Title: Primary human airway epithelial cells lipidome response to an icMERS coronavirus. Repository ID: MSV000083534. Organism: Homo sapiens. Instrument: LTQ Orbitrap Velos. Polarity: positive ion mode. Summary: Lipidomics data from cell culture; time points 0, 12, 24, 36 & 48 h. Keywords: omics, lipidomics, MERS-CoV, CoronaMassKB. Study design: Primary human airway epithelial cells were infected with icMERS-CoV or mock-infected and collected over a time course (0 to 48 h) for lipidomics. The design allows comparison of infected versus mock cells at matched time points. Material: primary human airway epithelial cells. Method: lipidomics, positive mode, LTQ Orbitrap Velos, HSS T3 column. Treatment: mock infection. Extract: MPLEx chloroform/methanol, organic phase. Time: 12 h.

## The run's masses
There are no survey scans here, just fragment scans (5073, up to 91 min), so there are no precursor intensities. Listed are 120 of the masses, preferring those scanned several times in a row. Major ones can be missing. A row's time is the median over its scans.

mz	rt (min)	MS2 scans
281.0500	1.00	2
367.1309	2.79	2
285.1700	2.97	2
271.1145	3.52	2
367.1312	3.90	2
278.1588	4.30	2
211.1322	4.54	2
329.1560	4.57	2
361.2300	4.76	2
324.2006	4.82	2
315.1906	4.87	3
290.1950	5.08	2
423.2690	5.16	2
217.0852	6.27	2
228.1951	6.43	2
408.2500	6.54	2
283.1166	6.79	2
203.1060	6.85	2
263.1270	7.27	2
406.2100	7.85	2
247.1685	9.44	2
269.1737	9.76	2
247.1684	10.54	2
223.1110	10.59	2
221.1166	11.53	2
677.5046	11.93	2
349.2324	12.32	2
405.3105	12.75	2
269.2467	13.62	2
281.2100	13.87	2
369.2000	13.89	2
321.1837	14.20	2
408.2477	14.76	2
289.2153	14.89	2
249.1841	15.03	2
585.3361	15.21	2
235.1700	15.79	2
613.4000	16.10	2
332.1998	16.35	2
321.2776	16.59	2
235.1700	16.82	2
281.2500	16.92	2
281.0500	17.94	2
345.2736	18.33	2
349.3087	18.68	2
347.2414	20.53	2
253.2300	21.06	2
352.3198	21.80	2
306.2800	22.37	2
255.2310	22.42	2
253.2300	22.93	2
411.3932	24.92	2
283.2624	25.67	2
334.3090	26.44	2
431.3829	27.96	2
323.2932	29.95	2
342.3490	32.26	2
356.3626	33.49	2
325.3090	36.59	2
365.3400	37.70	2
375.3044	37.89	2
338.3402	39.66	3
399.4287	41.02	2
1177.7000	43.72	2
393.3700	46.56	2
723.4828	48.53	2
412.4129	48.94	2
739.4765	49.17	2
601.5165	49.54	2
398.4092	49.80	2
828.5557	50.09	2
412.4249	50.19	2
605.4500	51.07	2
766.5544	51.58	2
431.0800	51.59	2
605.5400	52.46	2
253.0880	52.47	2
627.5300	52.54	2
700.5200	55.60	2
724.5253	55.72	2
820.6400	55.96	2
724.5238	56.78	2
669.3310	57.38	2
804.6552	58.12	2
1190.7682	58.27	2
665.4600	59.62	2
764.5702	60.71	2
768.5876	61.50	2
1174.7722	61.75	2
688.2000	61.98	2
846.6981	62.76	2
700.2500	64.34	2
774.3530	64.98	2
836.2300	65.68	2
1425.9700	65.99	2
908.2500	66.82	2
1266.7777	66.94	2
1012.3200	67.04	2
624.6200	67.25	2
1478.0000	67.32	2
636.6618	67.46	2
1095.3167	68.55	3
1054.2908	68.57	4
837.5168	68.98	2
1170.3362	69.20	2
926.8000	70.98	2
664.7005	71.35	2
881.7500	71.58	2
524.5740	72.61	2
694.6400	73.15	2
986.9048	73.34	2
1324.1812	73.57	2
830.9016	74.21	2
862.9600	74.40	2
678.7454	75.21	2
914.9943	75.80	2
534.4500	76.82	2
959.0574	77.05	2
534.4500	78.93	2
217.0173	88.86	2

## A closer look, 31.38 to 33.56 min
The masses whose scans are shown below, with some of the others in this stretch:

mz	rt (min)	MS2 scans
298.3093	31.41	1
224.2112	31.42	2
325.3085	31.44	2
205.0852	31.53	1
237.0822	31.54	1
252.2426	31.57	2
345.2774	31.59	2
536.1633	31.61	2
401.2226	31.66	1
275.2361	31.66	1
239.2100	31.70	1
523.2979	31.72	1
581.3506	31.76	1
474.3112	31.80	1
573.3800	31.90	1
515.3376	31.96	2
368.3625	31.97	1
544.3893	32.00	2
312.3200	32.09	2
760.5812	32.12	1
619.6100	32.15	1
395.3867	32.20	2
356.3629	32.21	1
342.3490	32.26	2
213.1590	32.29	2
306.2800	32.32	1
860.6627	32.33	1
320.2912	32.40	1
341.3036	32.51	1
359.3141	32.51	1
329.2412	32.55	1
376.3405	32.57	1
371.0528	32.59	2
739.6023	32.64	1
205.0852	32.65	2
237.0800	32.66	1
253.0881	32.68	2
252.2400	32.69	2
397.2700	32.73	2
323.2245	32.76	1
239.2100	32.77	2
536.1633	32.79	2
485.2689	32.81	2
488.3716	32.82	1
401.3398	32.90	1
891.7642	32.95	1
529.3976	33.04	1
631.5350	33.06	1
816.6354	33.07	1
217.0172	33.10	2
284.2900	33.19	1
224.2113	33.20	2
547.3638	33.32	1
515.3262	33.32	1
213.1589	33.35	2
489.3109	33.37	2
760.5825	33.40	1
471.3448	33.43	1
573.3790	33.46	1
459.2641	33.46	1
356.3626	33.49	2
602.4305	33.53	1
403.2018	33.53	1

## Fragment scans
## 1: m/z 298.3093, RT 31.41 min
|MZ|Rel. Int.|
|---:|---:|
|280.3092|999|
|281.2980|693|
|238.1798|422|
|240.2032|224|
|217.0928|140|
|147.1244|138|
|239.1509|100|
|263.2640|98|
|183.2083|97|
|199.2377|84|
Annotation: Ion formula probably C19H40NO+. Some main peaks are unassigned, so the spectrum may be mixed.

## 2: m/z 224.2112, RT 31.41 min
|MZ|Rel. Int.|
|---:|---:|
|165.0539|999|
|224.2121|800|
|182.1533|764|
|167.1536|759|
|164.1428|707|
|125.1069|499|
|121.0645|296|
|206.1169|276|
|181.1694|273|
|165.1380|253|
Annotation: Ion formula probably C13H26N3+. The call may need more than this one scan. (p = 0.79).
Peak assignments:
m/z 125.1069 C7H13N2+ loss of C6H13N
m/z 164.1428 C11H18N+ loss of C2H8N2
m/z 165.1380 C10H17N2+ loss of C3H9N
m/z 167.1536 C10H19N2+ loss of C3H7N
m/z 181.1694 C11H21N2+ loss of C2H5N
m/z 224.2121 C13H26N3+ precursor

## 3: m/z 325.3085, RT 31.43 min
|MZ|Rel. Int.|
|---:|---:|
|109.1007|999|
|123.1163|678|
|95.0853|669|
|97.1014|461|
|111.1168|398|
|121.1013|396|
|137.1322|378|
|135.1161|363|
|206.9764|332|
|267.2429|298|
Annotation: C21H41O2+; most likely C21H40O2 as [M+H]+. No structure assigned. (p = 0.82).
Peak assignments:
m/z 95.0853 C7H11+
m/z 97.1014 C7H13+
m/z 109.1007 C8H13+
m/z 111.1168 C8H15+
m/z 121.1013 C9H13+
m/z 123.1163 C9H15+
m/z 135.1161 C10H15+
m/z 137.1322 C10H17+ loss of C11H24O2

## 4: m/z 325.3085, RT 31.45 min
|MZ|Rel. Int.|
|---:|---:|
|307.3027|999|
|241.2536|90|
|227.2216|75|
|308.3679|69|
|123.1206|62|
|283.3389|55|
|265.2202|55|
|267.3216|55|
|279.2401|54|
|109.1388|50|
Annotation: The ion is C21H41O2+. A better scan would help confirm this.

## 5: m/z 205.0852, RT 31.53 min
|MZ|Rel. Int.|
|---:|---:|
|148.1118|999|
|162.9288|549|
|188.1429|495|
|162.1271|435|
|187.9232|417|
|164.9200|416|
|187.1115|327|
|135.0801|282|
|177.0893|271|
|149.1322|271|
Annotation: Ion formula probably C12H13O3+. The call may need more than this one scan.

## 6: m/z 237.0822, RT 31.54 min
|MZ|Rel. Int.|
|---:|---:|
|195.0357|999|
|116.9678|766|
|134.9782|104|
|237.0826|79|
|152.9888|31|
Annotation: Likely inorganic or metal-containing ion. (p = 0.93)

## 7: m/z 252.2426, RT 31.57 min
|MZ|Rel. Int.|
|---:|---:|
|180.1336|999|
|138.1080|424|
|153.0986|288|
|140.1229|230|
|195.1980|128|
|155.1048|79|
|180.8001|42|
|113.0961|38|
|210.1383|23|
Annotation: The ion is C15H30N3+. A better scan would help confirm this. Some main peaks are unassigned, so the spectrum may be mixed.

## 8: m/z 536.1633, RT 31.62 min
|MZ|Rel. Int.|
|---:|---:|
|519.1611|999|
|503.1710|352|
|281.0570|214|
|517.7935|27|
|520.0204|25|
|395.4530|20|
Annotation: Likely siloxane background ion. A better scan would help confirm this. (p = 0.93)

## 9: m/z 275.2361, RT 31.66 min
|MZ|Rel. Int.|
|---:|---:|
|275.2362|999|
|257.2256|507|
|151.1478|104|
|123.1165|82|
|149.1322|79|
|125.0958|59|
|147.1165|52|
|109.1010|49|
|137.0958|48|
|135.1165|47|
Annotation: C19H31O+; most likely C19H30O as [M+H]+. No structure assigned. (p = 0.81).
Peak assignments:
m/z 109.1010 C8H13+ loss of C11H18O
m/z 123.1165 C9H15+ loss of C10H16O
m/z 125.0958 C8H13O+ loss of C11H18
m/z 135.1165 C10H15+ loss of C9H16O
m/z 137.0958 C9H13O+ loss of C10H18
m/z 147.1165 C11H15+ loss of C8H16O
m/z 149.1322 C11H17+ loss of C8H14O
m/z 151.1478 C11H19+ loss of C8H12O
m/z 257.2256 C19H29+ loss of H2O
m/z 275.2362 C19H31O+ precursor

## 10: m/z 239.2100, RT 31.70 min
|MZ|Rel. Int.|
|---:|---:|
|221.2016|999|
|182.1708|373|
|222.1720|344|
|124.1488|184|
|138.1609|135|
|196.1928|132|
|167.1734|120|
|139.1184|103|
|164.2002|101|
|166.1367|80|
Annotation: The ion is C14H27N2O+. A better scan would help confirm this.

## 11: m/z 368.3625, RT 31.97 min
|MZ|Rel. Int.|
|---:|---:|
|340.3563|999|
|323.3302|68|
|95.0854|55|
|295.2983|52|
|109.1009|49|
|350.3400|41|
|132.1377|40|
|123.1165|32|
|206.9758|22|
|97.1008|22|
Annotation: Small ions: 95.0854 C7H11+. Candidate ion formulas, none certain: C22H46N3O+, score 0.21. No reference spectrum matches.

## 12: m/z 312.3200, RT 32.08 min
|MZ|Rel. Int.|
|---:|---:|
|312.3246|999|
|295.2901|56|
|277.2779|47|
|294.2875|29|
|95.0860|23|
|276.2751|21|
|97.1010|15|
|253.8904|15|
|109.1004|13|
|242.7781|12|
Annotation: Small ions: 109.1004 C8H13+, 97.1010 C7H13+, 95.0860 C7H11+. No formula scored well. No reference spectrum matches.

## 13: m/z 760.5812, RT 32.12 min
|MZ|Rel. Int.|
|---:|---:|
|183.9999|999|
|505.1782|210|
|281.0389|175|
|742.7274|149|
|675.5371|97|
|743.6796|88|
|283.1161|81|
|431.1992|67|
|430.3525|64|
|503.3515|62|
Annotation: Likely the lipid PC 34:1 (C42H82NO8P, [M+H]+). (p = 0.73).
Peak assignments:
m/z 183.9999 C3H7NO6P+
m/z 430.3525 C24H48NO5+

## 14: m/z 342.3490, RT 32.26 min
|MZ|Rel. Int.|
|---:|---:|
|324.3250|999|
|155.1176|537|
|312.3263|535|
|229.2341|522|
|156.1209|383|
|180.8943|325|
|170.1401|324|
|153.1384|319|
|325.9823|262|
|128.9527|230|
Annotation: No formula scored well. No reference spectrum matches.

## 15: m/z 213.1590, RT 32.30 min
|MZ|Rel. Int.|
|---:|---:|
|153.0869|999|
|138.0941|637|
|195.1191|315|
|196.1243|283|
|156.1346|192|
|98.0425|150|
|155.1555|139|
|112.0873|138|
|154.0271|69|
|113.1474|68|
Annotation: Ion formula probably C11H21N2O2+. Some main peaks are unassigned, so the spectrum may be mixed.

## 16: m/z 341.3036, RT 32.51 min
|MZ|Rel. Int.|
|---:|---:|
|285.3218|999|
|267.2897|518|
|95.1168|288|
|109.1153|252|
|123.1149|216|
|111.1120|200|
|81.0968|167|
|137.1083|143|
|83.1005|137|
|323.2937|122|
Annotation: Ion formula probably C21H41O3+. Some main peaks are unassigned, so the spectrum may be mixed.

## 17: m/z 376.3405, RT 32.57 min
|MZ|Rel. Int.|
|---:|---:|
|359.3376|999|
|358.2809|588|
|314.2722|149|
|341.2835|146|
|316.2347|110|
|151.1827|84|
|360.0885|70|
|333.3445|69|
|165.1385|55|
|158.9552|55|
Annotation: Ion formula probably C21H46NO4+. A better scan would help confirm this. (p = 0.71).
Ranked candidates for C21H45NO4 [M+H]+:
5-(hexadecylamino)pentane-1,2,3,4-tetrol, CCCCCCCCCCCCCCCCNCC(O)C(O)C(O)CO 0.25
other 0.75

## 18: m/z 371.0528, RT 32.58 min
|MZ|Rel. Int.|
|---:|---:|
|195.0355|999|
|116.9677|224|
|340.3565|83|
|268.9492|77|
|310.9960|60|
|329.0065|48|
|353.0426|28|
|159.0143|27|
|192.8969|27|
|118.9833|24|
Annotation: Likely metal adduct ion. (p = 0.78)

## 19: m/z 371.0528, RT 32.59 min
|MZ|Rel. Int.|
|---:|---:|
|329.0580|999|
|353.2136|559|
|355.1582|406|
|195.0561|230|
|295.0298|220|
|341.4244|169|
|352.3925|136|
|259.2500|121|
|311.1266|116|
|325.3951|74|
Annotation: Likely metal adduct ion. A better scan would help confirm this. (p = 0.76)

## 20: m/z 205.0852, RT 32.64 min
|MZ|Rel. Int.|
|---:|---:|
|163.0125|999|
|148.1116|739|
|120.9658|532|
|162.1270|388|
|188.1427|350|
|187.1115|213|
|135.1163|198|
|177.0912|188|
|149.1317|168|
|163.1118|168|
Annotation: Ion formula probably C12H13O3+. The call may need more than this one scan.

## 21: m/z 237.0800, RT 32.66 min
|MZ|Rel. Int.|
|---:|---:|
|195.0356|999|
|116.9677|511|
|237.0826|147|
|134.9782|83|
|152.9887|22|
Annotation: Likely inorganic or metal-containing ion. (p = 0.93)

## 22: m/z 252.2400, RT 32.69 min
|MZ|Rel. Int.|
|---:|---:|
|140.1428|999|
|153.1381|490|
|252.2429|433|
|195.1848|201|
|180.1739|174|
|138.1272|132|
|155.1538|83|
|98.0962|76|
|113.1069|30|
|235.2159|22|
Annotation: No formula scored well. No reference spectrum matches.

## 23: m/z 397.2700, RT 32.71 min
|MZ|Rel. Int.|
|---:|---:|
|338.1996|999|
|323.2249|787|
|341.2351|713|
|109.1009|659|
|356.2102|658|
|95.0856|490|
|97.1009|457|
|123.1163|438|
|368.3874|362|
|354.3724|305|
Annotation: Small ions: 123.1163 C9H15+, 109.1009 C8H13+, 97.1009 C7H13+, 95.0856 C7H11+. No formula scored well. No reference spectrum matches.

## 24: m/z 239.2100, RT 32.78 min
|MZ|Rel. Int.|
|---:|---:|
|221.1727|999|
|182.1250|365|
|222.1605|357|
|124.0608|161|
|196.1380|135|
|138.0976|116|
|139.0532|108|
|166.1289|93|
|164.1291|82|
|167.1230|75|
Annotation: The ion is C14H27N2O+. A better scan would help confirm this. Some main peaks are unassigned, so the spectrum may be mixed.

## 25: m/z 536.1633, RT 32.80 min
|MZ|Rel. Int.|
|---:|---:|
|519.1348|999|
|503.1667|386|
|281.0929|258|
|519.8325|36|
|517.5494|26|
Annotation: Likely siloxane background ion. A better scan would help confirm this. (p = 0.93)

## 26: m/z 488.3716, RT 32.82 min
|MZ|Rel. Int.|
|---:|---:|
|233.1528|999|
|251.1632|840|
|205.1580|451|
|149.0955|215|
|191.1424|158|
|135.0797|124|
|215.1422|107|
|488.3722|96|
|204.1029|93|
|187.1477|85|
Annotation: The ion is C30H50NO4+. (p = 0.99).
Peak assignments:
m/z 135.0797 C9H11O+
m/z 149.0955 C10H13O+
m/z 187.1477 C14H19+
m/z 191.1424 C13H19O+
m/z 205.1580 C14H21O+
m/z 215.1422 C15H19O+
m/z 233.1528 C15H21O2+
m/z 251.1632 C15H23O3+
m/z 488.3722 C30H50NO4+ precursor

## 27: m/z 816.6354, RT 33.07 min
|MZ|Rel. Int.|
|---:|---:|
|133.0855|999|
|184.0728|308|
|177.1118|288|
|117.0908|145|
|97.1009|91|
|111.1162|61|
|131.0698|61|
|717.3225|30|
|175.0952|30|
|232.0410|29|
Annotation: Small ions: 133.0855 C6H13O3+, 117.0908 C6H13O2+, 111.1162 C8H15+, 97.1009 C7H13+. Often a marker: 133.0855 (polyethylene glycol unit); isomers are possible. No formula scored well. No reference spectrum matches.

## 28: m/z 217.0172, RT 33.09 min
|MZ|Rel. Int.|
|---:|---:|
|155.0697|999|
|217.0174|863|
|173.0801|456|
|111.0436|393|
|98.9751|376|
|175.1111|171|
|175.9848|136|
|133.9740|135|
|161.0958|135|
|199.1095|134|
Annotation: No formula scored well. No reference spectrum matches.

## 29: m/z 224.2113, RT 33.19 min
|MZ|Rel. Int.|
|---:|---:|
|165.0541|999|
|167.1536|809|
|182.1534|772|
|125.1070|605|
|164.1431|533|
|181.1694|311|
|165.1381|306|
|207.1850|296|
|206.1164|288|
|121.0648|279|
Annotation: Ion formula probably C13H26N3+. The call may need more than this one scan. (p = 0.79).
Peak assignments:
m/z 125.1070 C7H13N2+ loss of C6H13N
m/z 164.1431 C11H18N+ loss of C2H8N2
m/z 165.1381 C10H17N2+ loss of C3H9N
m/z 167.1536 C10H19N2+ loss of C3H7N
m/z 181.1694 C11H21N2+ loss of C2H5N
m/z 207.1850 C13H23N2+ loss of NH3

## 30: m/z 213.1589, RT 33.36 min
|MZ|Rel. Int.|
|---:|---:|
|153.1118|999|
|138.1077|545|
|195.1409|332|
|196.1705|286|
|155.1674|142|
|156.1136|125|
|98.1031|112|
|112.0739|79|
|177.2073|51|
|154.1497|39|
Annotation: Ion formula probably C11H21N2O2+. Some main peaks are unassigned, so the spectrum may be mixed.

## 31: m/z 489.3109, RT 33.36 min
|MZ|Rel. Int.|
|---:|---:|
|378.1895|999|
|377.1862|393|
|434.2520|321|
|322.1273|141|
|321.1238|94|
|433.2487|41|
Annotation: The ion is C29H46O4P+. A better scan would help confirm this. Some main peaks are unassigned, so the spectrum may be mixed.

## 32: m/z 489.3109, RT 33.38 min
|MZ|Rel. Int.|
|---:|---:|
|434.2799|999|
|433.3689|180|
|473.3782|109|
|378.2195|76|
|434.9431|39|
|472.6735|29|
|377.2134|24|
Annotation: The ion is C29H46O4P+. A better scan would help confirm this.

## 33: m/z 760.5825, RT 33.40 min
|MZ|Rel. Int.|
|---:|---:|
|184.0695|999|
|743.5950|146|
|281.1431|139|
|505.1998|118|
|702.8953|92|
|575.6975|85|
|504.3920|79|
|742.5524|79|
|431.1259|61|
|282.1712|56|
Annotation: The ion is C42H83NO8P+.

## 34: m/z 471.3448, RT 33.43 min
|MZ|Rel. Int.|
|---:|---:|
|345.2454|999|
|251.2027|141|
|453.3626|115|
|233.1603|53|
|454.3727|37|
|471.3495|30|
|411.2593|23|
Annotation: The ion is C30H47O4+. A better scan would help confirm this.

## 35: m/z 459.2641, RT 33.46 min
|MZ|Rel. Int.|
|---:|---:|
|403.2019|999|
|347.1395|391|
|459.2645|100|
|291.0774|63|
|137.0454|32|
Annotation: Ion formula probably C27H40O4P+. (p = 0.54).
Peak assignments:
m/z 291.0774 C15H16O4P+ loss of C12H24
m/z 347.1395 C19H24O4P+ loss of C8H16
m/z 403.2019 C23H32O4P+ loss of C4H8
m/z 459.2645 C27H40O4P+ precursor

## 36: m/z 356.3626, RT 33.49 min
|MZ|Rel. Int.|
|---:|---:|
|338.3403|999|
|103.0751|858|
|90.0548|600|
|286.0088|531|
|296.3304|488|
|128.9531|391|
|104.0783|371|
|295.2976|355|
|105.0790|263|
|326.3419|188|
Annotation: Small ions: 103.0751 C5H11O2+, 90.0548 C3H8NO2+. No formula scored well. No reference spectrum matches.

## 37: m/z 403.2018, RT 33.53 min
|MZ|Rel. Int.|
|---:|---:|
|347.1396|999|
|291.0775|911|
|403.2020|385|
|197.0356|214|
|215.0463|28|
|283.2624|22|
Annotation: Ion formula probably C23H32O4P+. (p = 0.60).
Peak assignments:
m/z 197.0356 C9H10O3P+
m/z 291.0775 C15H16O4P+ loss of C8H16
m/z 347.1396 C19H24O4P+ loss of C4H8
m/z 403.2020 C23H32O4P+ precursor
Ranked candidates for C23H31O4P [M+H]+:
Cc1cc2c(c(C(C)(C)C)c1)OP(=O)(O)Oc1c(cc(C)cc1C(C)(C)C)C2 0.16
other 0.84

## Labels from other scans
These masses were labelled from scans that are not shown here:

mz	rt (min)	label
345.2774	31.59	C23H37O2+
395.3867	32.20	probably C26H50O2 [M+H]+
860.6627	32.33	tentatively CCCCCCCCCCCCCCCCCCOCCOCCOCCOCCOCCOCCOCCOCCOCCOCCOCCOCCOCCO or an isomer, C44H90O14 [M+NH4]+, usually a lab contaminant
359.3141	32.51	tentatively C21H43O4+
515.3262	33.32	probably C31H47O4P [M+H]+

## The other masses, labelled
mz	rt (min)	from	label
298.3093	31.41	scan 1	tentatively C19H40NO+ (the spectrum may be mixed)
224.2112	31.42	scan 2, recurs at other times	tentatively C13H26N3+ (perhaps background, or a peak's tail)
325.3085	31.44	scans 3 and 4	probably C21H40O2 [M+H]+
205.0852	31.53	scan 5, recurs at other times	tentatively C12H13O3+ (perhaps background, or a peak's tail)
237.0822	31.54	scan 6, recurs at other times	probably an inorganic or metal-containing ion (perhaps background, or a peak's tail)
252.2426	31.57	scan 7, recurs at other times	probably C15H30N3+ (the spectrum may be mixed) (perhaps background, or a peak's tail)
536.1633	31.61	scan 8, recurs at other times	probably a siloxane background ion (perhaps background, or a peak's tail)
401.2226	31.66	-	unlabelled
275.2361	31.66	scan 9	probably C19H30O [M+H]+
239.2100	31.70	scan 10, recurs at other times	probably C14H27N2O+ (perhaps background, or a peak's tail)
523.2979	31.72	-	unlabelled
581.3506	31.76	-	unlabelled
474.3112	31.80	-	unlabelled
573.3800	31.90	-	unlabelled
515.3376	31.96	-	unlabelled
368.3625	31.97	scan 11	unlabelled
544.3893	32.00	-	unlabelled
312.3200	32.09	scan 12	unlabelled
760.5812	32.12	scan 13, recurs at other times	likely PC 34:1, C42H82NO8P [M+H]+ (perhaps background, or a peak's tail)
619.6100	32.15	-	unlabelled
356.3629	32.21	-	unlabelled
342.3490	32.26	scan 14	unlabelled
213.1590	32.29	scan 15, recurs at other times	tentatively C11H21N2O2+ (the spectrum may be mixed) (perhaps background, or a peak's tail)
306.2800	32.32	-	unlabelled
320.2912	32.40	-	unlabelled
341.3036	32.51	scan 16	tentatively C21H41O3+ (the spectrum may be mixed)
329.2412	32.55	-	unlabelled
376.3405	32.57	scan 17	tentatively C21H46NO4+
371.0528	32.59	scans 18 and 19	probably a metal adduct ion
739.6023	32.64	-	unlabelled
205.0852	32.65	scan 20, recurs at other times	tentatively C12H13O3+ (perhaps background, or a peak's tail)
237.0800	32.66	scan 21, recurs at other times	probably an inorganic or metal-containing ion (perhaps background, or a peak's tail)
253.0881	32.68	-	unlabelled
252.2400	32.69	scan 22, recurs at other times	unlabelled (perhaps background, or a peak's tail)
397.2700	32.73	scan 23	unlabelled
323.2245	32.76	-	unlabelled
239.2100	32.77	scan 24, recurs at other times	probably C14H27N2O+ (the spectrum may be mixed) (perhaps background, or a peak's tail)
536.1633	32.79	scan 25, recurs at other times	probably a siloxane background ion (perhaps background, or a peak's tail)
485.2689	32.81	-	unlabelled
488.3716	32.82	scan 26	C30H50NO4+
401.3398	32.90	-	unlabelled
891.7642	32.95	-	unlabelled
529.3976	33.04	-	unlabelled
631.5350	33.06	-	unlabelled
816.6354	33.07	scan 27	unlabelled
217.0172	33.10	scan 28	unlabelled
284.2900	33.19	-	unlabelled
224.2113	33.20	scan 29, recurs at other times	tentatively C13H26N3+ (perhaps background, or a peak's tail)
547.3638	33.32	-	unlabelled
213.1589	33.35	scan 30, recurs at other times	tentatively C11H21N2O2+ (the spectrum may be mixed) (perhaps background, or a peak's tail)
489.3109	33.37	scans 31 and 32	probably C29H46O4P+ (the spectrum may be mixed)
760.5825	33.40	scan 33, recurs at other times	probably C42H83NO8P+ (perhaps background, or a peak's tail)
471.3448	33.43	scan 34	probably C30H47O4+
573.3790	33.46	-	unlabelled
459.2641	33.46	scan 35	tentatively C27H40O4P+
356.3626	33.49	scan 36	unlabelled
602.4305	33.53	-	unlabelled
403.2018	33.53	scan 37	tentatively C23H32O4P+